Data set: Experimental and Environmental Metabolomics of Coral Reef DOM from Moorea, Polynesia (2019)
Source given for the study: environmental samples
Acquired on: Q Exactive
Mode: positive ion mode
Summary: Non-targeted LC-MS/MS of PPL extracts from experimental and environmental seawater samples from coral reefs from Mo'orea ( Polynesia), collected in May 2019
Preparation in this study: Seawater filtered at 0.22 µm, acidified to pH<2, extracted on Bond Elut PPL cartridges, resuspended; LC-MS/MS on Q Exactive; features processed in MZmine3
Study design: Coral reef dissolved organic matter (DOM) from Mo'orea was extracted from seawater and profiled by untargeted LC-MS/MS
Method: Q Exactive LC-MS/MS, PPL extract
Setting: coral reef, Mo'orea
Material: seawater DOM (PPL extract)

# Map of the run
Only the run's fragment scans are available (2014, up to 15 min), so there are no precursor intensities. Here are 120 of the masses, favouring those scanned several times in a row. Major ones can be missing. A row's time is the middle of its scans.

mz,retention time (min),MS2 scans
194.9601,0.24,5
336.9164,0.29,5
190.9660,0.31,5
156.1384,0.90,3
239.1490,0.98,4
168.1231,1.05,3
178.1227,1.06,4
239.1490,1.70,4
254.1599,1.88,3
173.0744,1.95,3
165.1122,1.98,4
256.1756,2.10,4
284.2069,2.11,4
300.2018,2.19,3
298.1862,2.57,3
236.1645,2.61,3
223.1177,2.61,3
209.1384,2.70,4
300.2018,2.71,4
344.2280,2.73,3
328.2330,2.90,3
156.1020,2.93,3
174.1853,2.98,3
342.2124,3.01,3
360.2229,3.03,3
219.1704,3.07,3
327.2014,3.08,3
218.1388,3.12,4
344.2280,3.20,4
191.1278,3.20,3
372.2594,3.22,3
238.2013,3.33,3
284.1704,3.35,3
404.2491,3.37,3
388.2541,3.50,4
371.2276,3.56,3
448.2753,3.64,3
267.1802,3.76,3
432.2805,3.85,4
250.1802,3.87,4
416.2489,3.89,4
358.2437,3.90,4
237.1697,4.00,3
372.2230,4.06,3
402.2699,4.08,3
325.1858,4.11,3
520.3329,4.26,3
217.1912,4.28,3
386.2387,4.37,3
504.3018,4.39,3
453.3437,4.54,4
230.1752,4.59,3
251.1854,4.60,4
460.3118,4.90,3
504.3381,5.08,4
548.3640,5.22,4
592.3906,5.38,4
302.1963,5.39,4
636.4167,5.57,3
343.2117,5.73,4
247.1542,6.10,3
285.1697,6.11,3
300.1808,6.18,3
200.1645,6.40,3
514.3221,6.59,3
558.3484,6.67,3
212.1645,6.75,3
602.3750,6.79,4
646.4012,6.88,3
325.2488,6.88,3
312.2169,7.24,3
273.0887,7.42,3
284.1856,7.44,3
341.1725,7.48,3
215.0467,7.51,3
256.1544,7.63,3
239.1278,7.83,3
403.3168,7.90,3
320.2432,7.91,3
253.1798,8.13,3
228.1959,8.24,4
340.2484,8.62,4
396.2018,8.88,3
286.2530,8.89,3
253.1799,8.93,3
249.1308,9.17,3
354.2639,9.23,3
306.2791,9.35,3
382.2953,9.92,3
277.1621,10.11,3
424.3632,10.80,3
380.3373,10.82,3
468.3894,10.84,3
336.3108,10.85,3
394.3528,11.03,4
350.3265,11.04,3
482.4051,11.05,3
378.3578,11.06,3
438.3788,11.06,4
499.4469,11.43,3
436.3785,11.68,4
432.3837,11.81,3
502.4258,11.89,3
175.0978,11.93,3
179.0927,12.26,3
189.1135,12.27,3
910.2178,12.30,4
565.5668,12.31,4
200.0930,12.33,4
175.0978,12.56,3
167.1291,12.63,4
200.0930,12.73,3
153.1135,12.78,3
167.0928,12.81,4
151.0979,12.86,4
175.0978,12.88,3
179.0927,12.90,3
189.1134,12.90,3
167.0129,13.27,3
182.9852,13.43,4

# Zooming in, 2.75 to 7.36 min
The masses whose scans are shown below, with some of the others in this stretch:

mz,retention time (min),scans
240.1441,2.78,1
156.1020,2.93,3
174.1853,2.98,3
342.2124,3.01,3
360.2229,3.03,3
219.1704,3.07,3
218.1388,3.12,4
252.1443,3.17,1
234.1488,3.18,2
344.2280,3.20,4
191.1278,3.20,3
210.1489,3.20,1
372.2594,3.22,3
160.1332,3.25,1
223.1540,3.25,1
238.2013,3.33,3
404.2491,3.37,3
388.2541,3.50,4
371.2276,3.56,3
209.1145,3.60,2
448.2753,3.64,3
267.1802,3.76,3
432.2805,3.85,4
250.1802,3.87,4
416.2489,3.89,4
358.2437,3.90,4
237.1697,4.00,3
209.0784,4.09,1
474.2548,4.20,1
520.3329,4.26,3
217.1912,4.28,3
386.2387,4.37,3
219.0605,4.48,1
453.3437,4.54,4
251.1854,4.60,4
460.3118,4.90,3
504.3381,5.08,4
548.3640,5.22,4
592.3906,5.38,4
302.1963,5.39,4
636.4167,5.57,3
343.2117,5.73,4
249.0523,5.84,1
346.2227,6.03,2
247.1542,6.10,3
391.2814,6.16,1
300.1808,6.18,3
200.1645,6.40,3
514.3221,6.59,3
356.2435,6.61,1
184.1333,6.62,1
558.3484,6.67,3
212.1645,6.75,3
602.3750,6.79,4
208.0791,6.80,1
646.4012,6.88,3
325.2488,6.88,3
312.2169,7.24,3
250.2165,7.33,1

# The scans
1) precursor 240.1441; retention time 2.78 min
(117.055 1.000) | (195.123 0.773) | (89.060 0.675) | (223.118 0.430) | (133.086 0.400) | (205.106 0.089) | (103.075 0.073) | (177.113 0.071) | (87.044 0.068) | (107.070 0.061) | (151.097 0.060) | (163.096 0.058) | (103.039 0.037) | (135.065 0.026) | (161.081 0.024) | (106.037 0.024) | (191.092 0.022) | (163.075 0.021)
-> [M+NH4]+ of C9H18O6; a weak lead is methyl 2-[2-[2-(2-hydroxyethoxy)ethoxy]ethoxy]acetate, COC(=O)COCCOCCOCCO or something close to it. Likely class: Carboxylic acids and derivatives.
Ranked candidates for C9H18O6 [M+NH4]+:
methyl 2-[2-[2-(2-hydroxyethoxy)ethoxy]ethoxy]acetate, COC(=O)COCCOCCOCCO 44%
2-[2-(2-hydroxyethoxy)ethoxy]ethyl 2-methoxyacetate, COCC(=O)OCCOCCOCCO 4%
not listed 52%
Annotated peaks:
m/z 87.044 C4H7O2+
m/z 89.060 C4H9O2+ loss of C5H13NO4
m/z 103.075 C5H11O2+ loss of C4H11NO4
m/z 107.070 C4H11O3+ loss of C5H11NO3
m/z 117.055 C5H9O3+
m/z 133.086 C6H13O3+ loss of C3H9NO3
m/z 151.097 C6H15O4+ loss of C3H7NO2
m/z 163.096 C7H15O4+ loss of C2H7NO2
m/z 177.113 C8H17O4+ loss of CH5NO2
m/z 195.123 C8H19O5+ loss of CH3NO
m/z 205.106 C9H17O5+ loss of H2O + NH3
m/z 223.118 C9H19O6+ loss of NH3

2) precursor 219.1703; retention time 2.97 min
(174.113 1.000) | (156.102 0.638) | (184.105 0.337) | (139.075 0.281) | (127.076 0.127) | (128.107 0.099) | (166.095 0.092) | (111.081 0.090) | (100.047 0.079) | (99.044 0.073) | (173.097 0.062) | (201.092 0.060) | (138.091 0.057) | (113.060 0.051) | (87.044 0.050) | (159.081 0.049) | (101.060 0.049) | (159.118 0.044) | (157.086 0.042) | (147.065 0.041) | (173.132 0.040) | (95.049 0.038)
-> Likely formula C10H19NO3 ([M+NH4]+, ion C10H23N2O3+).
Annotated peaks:
m/z 87.044 C4H7O2+ loss of C6H16N2O
m/z 99.044 C5H7O2+
m/z 101.060 C5H9O2+ loss of C5H14N2O
m/z 111.081 C7H11O+
m/z 113.060 C6H9O2+
m/z 127.076 C7H11O2+
m/z 128.107 C7H14NO+ loss of C3H9NO2
m/z 138.091 C8H12NO+
m/z 156.102 C8H14NO2+
m/z 174.113 C8H16NO3+ loss of C2H7N

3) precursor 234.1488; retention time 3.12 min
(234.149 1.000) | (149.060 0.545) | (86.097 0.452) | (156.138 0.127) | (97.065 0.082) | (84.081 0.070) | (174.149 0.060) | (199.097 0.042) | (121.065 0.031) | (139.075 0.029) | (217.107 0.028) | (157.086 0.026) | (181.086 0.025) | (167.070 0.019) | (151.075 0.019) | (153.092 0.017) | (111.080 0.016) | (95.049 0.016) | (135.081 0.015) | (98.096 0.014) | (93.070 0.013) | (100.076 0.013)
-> Composition C14H20NO2+; not identified further.
Annotated peaks:
m/z 84.081 C5H10N+ loss of C9H10O2
m/z 86.097 C5H12N+ loss of C9H8O2
m/z 97.065 C6H9O+ loss of C8H11NO
m/z 121.065 C8H9O+ loss of C6H11NO
m/z 139.075 C8H11O2+ loss of C6H9N
m/z 149.060 C9H9O2+ loss of C5H11N
m/z 234.149 C14H20NO2+ precursor

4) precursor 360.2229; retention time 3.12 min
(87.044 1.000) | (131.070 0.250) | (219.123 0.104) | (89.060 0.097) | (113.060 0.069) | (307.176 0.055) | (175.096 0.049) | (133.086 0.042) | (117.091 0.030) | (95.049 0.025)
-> Composition C14H34NO9+; not identified further. This ion alone may not settle the call.
Annotated peaks:
m/z 87.044 C4H7O2+
m/z 89.060 C4H9O2+
m/z 113.060 C6H9O2+
m/z 131.070 C6H11O3+
m/z 133.086 C6H13O3+
m/z 175.096 C8H15O4+
m/z 307.176 C14H27O7+ loss of 2 H2O + NH3

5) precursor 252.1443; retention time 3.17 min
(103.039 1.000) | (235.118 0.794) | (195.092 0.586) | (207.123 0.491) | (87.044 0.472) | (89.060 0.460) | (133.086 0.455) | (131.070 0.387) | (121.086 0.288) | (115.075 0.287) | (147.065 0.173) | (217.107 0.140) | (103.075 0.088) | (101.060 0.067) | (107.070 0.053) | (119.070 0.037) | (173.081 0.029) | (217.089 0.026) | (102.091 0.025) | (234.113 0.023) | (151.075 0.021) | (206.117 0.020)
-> Likely formula C10H18O6 ([M+NH4]+, ion C10H22NO6+).
Ranked candidates for C10H18O6 [M+NH4]+:
O=C1COCCOCCOCCOCCO1 (in silico) 17%
OCCOC=COC=COCCOCCO 8%
not listed 75%
Annotated peaks:
m/z 87.044 C4H7O2+ loss of C6H15NO4
m/z 89.060 C4H9O2+ loss of C6H13NO4
m/z 101.060 C5H9O2+ loss of C5H13NO4
m/z 103.039 C4H7O3+ loss of C6H15NO3
m/z 103.075 C5H11O2+ loss of C5H11NO4
m/z 107.070 C4H11O3+ loss of C6H11NO3
m/z 115.075 C6H11O2+ loss of C4H11NO4
m/z 121.086 C5H13O3+ loss of C5H9NO3
m/z 131.070 C6H11O3+ loss of C4H11NO3
m/z 133.086 C6H13O3+ loss of C4H9NO3
m/z 147.065 C6H11O4+ loss of C4H11NO2
m/z 207.123 C9H19O5+ loss of CH3NO
m/z 217.107 C10H17O5+ loss of H2O + NH3
m/z 235.118 C10H19O6+ loss of NH3

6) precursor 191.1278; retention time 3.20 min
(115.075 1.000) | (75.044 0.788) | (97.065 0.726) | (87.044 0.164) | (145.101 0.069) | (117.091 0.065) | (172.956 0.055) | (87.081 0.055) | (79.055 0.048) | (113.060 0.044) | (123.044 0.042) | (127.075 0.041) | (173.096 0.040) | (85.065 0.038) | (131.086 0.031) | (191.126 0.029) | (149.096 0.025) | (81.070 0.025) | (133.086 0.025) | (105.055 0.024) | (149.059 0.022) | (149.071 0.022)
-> Composition C9H19O4+; not identified further.
Annotated peaks:
m/z 75.044 C3H7O2+ loss of C6H12O2
m/z 79.055 C6H7+
m/z 87.044 C4H7O2+ loss of C5H12O2
m/z 87.081 C5H11O+ loss of C4H8O3
m/z 97.065 C6H9O+
m/z 113.060 C6H9O2+
m/z 115.075 C6H11O2+ loss of C3H8O2
m/z 117.091 C6H13O2+ loss of C3H6O2
m/z 127.075 C7H11O2+
m/z 191.126 C9H19O4+ precursor

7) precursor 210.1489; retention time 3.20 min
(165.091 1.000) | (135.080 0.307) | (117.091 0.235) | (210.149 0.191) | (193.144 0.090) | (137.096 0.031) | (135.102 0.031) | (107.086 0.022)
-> Composition C12H20NO2+; not identified further. Likely class: Benzene and substituted derivatives.
Annotated peaks:
m/z 117.091 C6H13O2+ loss of C6H7N
m/z 135.080 C9H11O+ loss of C3H9NO
m/z 165.091 C10H13O2+ loss of C2H7N
m/z 210.149 C12H20NO2+ precursor

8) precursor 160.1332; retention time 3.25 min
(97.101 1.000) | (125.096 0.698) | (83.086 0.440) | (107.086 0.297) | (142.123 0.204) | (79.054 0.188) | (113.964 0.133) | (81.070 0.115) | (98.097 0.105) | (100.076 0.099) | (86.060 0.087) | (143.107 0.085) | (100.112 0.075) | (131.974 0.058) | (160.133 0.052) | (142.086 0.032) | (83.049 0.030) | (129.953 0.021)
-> Composition C8H18NO2+; not identified further.
Annotated peaks:
m/z 79.054 C6H7+
m/z 81.070 C6H9+
m/z 83.086 C6H11+ loss of C2H7NO2
m/z 86.060 C4H8NO+ loss of C4H10O
m/z 97.101 C7H13+ loss of CH5NO2
m/z 98.097 C6H12N+ loss of C2H6O2
m/z 100.076 C5H10NO+ loss of C3H8O
m/z 100.112 C6H14N+ loss of C2H4O2
m/z 107.086 C8H11+ loss of 2 H2O + NH3
m/z 125.096 C8H13O+ loss of H2O + NH3
m/z 142.123 C8H16NO+ loss of H2O
m/z 143.107 C8H15O2+ loss of NH3
m/z 160.133 C8H18NO2+ precursor

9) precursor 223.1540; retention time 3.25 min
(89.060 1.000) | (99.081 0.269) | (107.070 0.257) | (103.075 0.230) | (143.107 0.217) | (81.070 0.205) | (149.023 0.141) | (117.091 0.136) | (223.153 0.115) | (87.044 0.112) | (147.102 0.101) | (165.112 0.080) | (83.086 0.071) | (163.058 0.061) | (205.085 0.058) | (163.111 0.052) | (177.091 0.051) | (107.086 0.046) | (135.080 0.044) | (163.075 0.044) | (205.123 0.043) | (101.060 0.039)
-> Likely formula C10H22O5 ([M+H]+, ion C10H23O5+). Likely class: Organooxygen compounds.
Annotated peaks:
m/z 81.070 C6H9+
m/z 83.086 C6H11+
m/z 87.044 C4H7O2+
m/z 89.060 C4H9O2+ loss of C6H14O3
m/z 99.081 C6H11O+
m/z 103.075 C5H11O2+ loss of C5H12O3
m/z 107.070 C4H11O3+ loss of C6H12O2
m/z 107.086 C8H11+
m/z 117.091 C6H13O2+ loss of C4H10O3
m/z 135.080 C9H11O+
m/z 143.107 C8H15O2+
m/z 147.102 C7H15O3+ loss of C3H8O2
m/z 165.112 C7H17O4+ loss of C3H6O
m/z 223.153 C10H23O5+ precursor

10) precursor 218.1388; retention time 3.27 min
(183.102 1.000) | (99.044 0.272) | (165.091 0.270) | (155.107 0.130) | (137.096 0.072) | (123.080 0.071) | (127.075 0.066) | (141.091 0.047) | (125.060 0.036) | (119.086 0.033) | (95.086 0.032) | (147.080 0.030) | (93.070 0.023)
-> Composition C10H20NO4+; not identified further.
Annotated peaks:
m/z 99.044 C5H7O2+ loss of C5H13NO2
m/z 123.080 C8H11O+
m/z 127.075 C7H11O2+ loss of C3H9NO2
m/z 137.096 C9H13O+
m/z 141.091 C8H13O2+ loss of C2H7NO2
m/z 155.107 C9H15O2+ loss of CH5NO2
m/z 165.091 C10H13O2+ loss of 2 H2O + NH3
m/z 183.102 C10H15O3+ loss of H2O + NH3

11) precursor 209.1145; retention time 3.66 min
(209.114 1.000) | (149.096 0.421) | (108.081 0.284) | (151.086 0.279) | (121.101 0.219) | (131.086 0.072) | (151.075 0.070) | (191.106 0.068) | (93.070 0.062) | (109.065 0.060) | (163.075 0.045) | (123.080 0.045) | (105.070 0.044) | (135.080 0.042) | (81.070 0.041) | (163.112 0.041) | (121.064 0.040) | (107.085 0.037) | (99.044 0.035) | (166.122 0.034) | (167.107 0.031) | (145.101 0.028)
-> Best ion formula, uncertain: C10H18NaO3+. This ion alone may not settle the call.
Annotated peaks:
m/z 81.070 C6H9+ loss of C4H9NaO3
m/z 93.070 C7H9+
m/z 99.044 C5H7O2+ loss of C5H11NaO
m/z 105.070 C8H9+
m/z 107.085 C8H11+
m/z 109.065 C7H9O+
m/z 121.064 C8H9O+
m/z 121.101 C9H13+
m/z 123.080 C8H11O+
m/z 131.086 C10H11+
m/z 135.080 C9H11O+
m/z 149.096 C10H13O+
m/z 167.107 C10H15O2+
m/z 209.114 C10H18NaO3+ precursor

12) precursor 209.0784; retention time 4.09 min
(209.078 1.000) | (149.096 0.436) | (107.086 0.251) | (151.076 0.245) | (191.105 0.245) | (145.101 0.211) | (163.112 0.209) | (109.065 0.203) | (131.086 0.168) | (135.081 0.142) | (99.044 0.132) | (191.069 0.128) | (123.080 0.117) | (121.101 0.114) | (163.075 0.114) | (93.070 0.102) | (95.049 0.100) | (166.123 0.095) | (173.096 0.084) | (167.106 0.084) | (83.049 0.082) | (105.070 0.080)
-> Likely formula C9H14O4 ([M+Na]+, ion C9H14NaO4+). This ion alone may not settle the call.
Annotated peaks:
m/z 83.049 C5H7O+ loss of C4H7NaO3
m/z 93.070 C7H9+ loss of C2H5NaO4
m/z 95.049 C6H7O+ loss of C3H7NaO3
m/z 99.044 C5H7O2+ loss of C4H7NaO2
m/z 105.070 C8H9+
m/z 107.086 C8H11+ loss of CH3NaO4
m/z 109.065 C7H9O+ loss of C2H5NaO3
m/z 123.080 C8H11O+ loss of CH3NaO3
m/z 135.081 C9H11O+
m/z 151.076 C9H11O2+
m/z 209.078 C9H14NaO4+ precursor

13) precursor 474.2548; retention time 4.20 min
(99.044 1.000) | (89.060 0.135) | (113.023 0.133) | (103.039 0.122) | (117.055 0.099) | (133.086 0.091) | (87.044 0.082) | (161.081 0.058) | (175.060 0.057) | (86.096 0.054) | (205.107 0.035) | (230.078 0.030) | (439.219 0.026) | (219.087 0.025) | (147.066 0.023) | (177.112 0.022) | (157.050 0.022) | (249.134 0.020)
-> Likely formula C19H36O12 ([M+NH4]+, ion C19H40NO12+).
Annotated peaks:
m/z 87.044 C4H7O2+
m/z 89.060 C4H9O2+
m/z 99.044 C5H7O2+
m/z 103.039 C4H7O3+
m/z 113.023 C5H5O3+
m/z 117.055 C5H9O3+
m/z 133.086 C6H13O3+
m/z 161.081 C7H13O4+
m/z 175.060 C7H11O5+

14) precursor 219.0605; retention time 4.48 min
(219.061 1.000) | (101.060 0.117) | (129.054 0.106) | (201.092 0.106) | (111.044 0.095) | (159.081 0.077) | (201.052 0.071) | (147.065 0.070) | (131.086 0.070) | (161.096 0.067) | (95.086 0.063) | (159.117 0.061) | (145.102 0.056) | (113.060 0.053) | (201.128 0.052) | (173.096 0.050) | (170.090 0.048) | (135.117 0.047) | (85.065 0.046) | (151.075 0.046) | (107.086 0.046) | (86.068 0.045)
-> By mass alone: 147.065 C6H11O4+, 131.086 C10H11+, 129.054 C6H9O3+. No formula scored well. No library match.

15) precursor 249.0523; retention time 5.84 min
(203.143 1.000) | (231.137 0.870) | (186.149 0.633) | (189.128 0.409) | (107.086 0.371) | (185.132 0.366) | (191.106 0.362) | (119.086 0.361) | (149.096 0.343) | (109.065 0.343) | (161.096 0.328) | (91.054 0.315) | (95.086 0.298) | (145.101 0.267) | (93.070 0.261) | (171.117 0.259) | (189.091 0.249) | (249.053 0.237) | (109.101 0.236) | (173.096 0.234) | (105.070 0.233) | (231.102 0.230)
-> By mass alone: 109.101 C8H13+, 109.065 C7H9O+, 107.086 C8H11+, 105.070 C8H9+, 95.086 C7H11+, 93.070 C7H9+, 91.054 C7H7+. Commonly read as 91.054 (benzyl or tropylium), though other structures fit. No formula scored well. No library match.

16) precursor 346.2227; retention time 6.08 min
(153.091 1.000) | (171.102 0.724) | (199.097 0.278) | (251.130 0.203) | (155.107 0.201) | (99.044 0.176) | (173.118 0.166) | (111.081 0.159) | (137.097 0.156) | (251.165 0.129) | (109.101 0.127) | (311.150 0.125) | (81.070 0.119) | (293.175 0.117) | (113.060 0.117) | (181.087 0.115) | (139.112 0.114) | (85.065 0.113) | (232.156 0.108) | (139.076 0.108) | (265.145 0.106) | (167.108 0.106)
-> Best ion formula, uncertain: C17H32NO6+.
Annotated peaks:
m/z 81.070 C6H9+
m/z 85.065 C5H9O+
m/z 99.044 C5H7O2+
m/z 109.101 C8H13+
m/z 111.081 C7H11O+
m/z 113.060 C6H9O2+
m/z 137.097 C9H13O+
m/z 139.076 C8H11O2+
m/z 139.112 C9H15O+
m/z 153.091 C9H13O2+ loss of C8H19NO4
m/z 155.107 C9H15O2+ loss of C8H17NO4
m/z 171.102 C9H15O3+ loss of C8H17NO3
m/z 173.118 C9H17O3+ loss of C8H15NO3
m/z 181.087 C10H13O3+
m/z 199.097 C10H15O4+ loss of C7H17NO2
m/z 251.165 C15H23O3+
m/z 293.175 C17H25O4+ loss of 2 H2O + NH3

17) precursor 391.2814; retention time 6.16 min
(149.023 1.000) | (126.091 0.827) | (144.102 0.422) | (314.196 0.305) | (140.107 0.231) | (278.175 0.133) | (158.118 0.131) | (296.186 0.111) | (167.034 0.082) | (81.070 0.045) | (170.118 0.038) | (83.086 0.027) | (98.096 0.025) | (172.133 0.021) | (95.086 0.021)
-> By mass alone: 158.118 C8H16NO2+, 144.102 C7H14NO2+, 140.107 C8H14NO+, 126.091 C7H12NO+. No formula scored well. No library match.

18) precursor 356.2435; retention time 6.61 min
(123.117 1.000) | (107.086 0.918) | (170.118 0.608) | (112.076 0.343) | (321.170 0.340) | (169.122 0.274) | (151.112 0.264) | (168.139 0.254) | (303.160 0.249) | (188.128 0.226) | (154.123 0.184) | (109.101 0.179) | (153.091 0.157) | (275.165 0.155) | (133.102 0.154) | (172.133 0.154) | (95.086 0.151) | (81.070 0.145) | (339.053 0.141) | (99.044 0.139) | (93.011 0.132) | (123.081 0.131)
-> Composition C19H34NO5+; not identified further.
Annotated peaks:
m/z 81.070 C6H9+
m/z 95.086 C7H11+
m/z 99.044 C5H7O2+
m/z 107.086 C8H11+
m/z 109.101 C8H13+
m/z 123.081 C8H11O+
m/z 123.117 C9H15+
m/z 133.102 C10H13+
m/z 151.112 C10H15O+
m/z 153.091 C9H13O2+
m/z 154.123 C9H16NO+
m/z 168.139 C10H18NO+ loss of C9H16O4
m/z 169.122 C10H17O2+ loss of C9H17NO3
m/z 170.118 C9H16NO2+ loss of C10H18O3
m/z 172.133 C9H18NO2+ loss of C10H16O3
m/z 188.128 C9H18NO3+ loss of C10H16O2
m/z 275.165 C17H23O3+

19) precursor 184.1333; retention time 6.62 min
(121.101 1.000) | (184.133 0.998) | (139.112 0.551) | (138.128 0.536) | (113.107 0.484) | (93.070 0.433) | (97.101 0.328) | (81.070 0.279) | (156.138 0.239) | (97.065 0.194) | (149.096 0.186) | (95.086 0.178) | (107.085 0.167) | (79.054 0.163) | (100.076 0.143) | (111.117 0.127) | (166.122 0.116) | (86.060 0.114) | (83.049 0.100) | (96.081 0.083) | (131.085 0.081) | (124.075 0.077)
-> Composition C10H18NO2+; not identified further.
Annotated peaks:
m/z 79.054 C6H7+ loss of C4H11NO2
m/z 81.070 C6H9+ loss of C4H9NO2
m/z 83.049 C5H7O+ loss of C5H11NO
m/z 86.060 C4H8NO+ loss of C6H10O
m/z 93.070 C7H9+ loss of C3H9NO2
m/z 95.086 C7H11+ loss of C3H7NO2
m/z 96.081 C6H10N+ loss of C4H8O2
m/z 97.065 C6H9O+ loss of C4H9NO
m/z 97.101 C7H13+ loss of C3H5NO2
m/z 100.076 C5H10NO+ loss of C5H8O
m/z 107.085 C8H11+ loss of C2H7NO2
m/z 111.117 C8H15+ loss of C2H3NO2
m/z 121.101 C9H13+ loss of CH5NO2
m/z 124.075 C7H10NO+ loss of C3H8O
m/z 131.085 C10H11+ loss of 2 H2O + NH3
m/z 138.128 C9H16N+ loss of CH2O2
m/z 139.112 C9H15O+ loss of CH3NO
m/z 149.096 C10H13O+ loss of H2O + NH3
m/z 156.138 C9H18NO+ loss of CO
m/z 166.122 C10H16NO+ loss of H2O
m/z 184.133 C10H18NO2+ precursor

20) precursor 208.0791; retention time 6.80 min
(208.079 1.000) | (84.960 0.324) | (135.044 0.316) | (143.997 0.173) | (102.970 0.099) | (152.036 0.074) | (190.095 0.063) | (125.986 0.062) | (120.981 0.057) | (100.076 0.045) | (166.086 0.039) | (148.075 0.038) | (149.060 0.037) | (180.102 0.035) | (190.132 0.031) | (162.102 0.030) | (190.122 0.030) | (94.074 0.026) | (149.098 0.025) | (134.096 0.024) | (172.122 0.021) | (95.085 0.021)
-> By mass alone: 95.085 C7H11+. No formula scored well. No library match.

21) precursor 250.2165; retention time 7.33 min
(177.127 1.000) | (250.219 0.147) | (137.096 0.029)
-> Composition C16H28NO+; not identified further.
Annotated peaks:
m/z 177.127 C12H17O+ loss of C4H11N
m/z 250.219 C16H28NO+ precursor

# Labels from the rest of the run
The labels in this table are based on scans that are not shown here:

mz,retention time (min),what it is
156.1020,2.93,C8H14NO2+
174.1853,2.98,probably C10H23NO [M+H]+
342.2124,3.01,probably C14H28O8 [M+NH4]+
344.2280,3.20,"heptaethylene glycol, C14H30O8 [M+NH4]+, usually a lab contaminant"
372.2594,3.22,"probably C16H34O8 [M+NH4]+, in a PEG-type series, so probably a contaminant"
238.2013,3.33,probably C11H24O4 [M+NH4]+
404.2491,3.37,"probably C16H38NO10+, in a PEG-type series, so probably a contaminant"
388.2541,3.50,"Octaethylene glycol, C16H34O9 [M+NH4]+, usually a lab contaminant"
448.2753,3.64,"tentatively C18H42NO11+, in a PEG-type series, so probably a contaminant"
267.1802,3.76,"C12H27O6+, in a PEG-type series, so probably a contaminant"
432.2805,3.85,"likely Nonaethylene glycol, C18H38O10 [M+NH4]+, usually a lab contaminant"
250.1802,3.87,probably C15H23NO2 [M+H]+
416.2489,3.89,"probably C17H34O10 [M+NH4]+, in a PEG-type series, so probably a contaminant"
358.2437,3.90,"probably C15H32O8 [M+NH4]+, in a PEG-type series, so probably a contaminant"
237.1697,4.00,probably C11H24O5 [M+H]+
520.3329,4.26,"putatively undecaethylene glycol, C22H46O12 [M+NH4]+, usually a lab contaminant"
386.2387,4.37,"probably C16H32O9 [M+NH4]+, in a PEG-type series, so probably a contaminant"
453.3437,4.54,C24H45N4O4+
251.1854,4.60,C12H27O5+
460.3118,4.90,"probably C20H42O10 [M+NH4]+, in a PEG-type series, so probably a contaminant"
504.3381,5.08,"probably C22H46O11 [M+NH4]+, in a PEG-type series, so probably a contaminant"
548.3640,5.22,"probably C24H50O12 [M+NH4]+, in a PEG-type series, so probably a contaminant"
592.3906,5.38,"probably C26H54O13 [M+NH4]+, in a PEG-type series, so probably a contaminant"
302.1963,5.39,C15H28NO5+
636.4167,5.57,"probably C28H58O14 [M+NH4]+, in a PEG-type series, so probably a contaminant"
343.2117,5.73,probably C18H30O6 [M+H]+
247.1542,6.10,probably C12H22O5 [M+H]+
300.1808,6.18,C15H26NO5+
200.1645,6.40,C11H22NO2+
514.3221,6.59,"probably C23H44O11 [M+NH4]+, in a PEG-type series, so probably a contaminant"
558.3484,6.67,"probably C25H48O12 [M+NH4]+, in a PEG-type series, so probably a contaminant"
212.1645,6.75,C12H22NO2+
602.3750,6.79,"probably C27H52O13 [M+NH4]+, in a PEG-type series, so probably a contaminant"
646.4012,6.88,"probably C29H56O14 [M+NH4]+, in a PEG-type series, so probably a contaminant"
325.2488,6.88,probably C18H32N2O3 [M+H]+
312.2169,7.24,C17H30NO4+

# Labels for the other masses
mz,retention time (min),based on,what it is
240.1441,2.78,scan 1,"tentatively methyl 2-[2-[2-(2-hydroxyethoxy)ethoxy]ethoxy]acetate or an isomer, C9H18O6 [M+NH4]+, usually a lab contaminant"
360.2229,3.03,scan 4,"probably C14H34NO9+, in a PEG-type series, so probably a contaminant"
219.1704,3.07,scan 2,probably C10H19NO3 [M+NH4]+
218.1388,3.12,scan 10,C10H20NO4+
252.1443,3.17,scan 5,probably C10H18O6 [M+NH4]+
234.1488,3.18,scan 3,C14H20NO2+
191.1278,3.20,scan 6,C9H19O4+
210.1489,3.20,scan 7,C12H20NO2+
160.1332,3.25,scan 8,C8H18NO2+
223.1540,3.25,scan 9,"probably C10H22O5 [M+H]+, in a PEG-type series, so probably a contaminant"
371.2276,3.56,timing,"probably [M+H]+ of the molecule that gives 388.2541 (Octaethylene glycol), usually a lab contaminant"
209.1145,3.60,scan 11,tentatively C10H18NaO3+
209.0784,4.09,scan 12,probably C9H14O4 [M+Na]+
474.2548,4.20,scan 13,probably C19H36O12 [M+NH4]+
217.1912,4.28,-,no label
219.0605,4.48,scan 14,no label
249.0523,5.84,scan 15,no label
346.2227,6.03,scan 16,tentatively C17H32NO6+
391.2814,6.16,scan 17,no label
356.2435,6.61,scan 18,C19H34NO5+
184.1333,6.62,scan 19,C10H18NO2+
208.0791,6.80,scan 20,no label
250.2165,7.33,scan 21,C16H28NO+

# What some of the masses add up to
- At 3.50 min, 2 masses probably come from one molecule, Octaethylene glycol (C16H34O9), usually a lab contaminant: 388.2541 [M+NH4]+ and 371.2276 [M+H]+.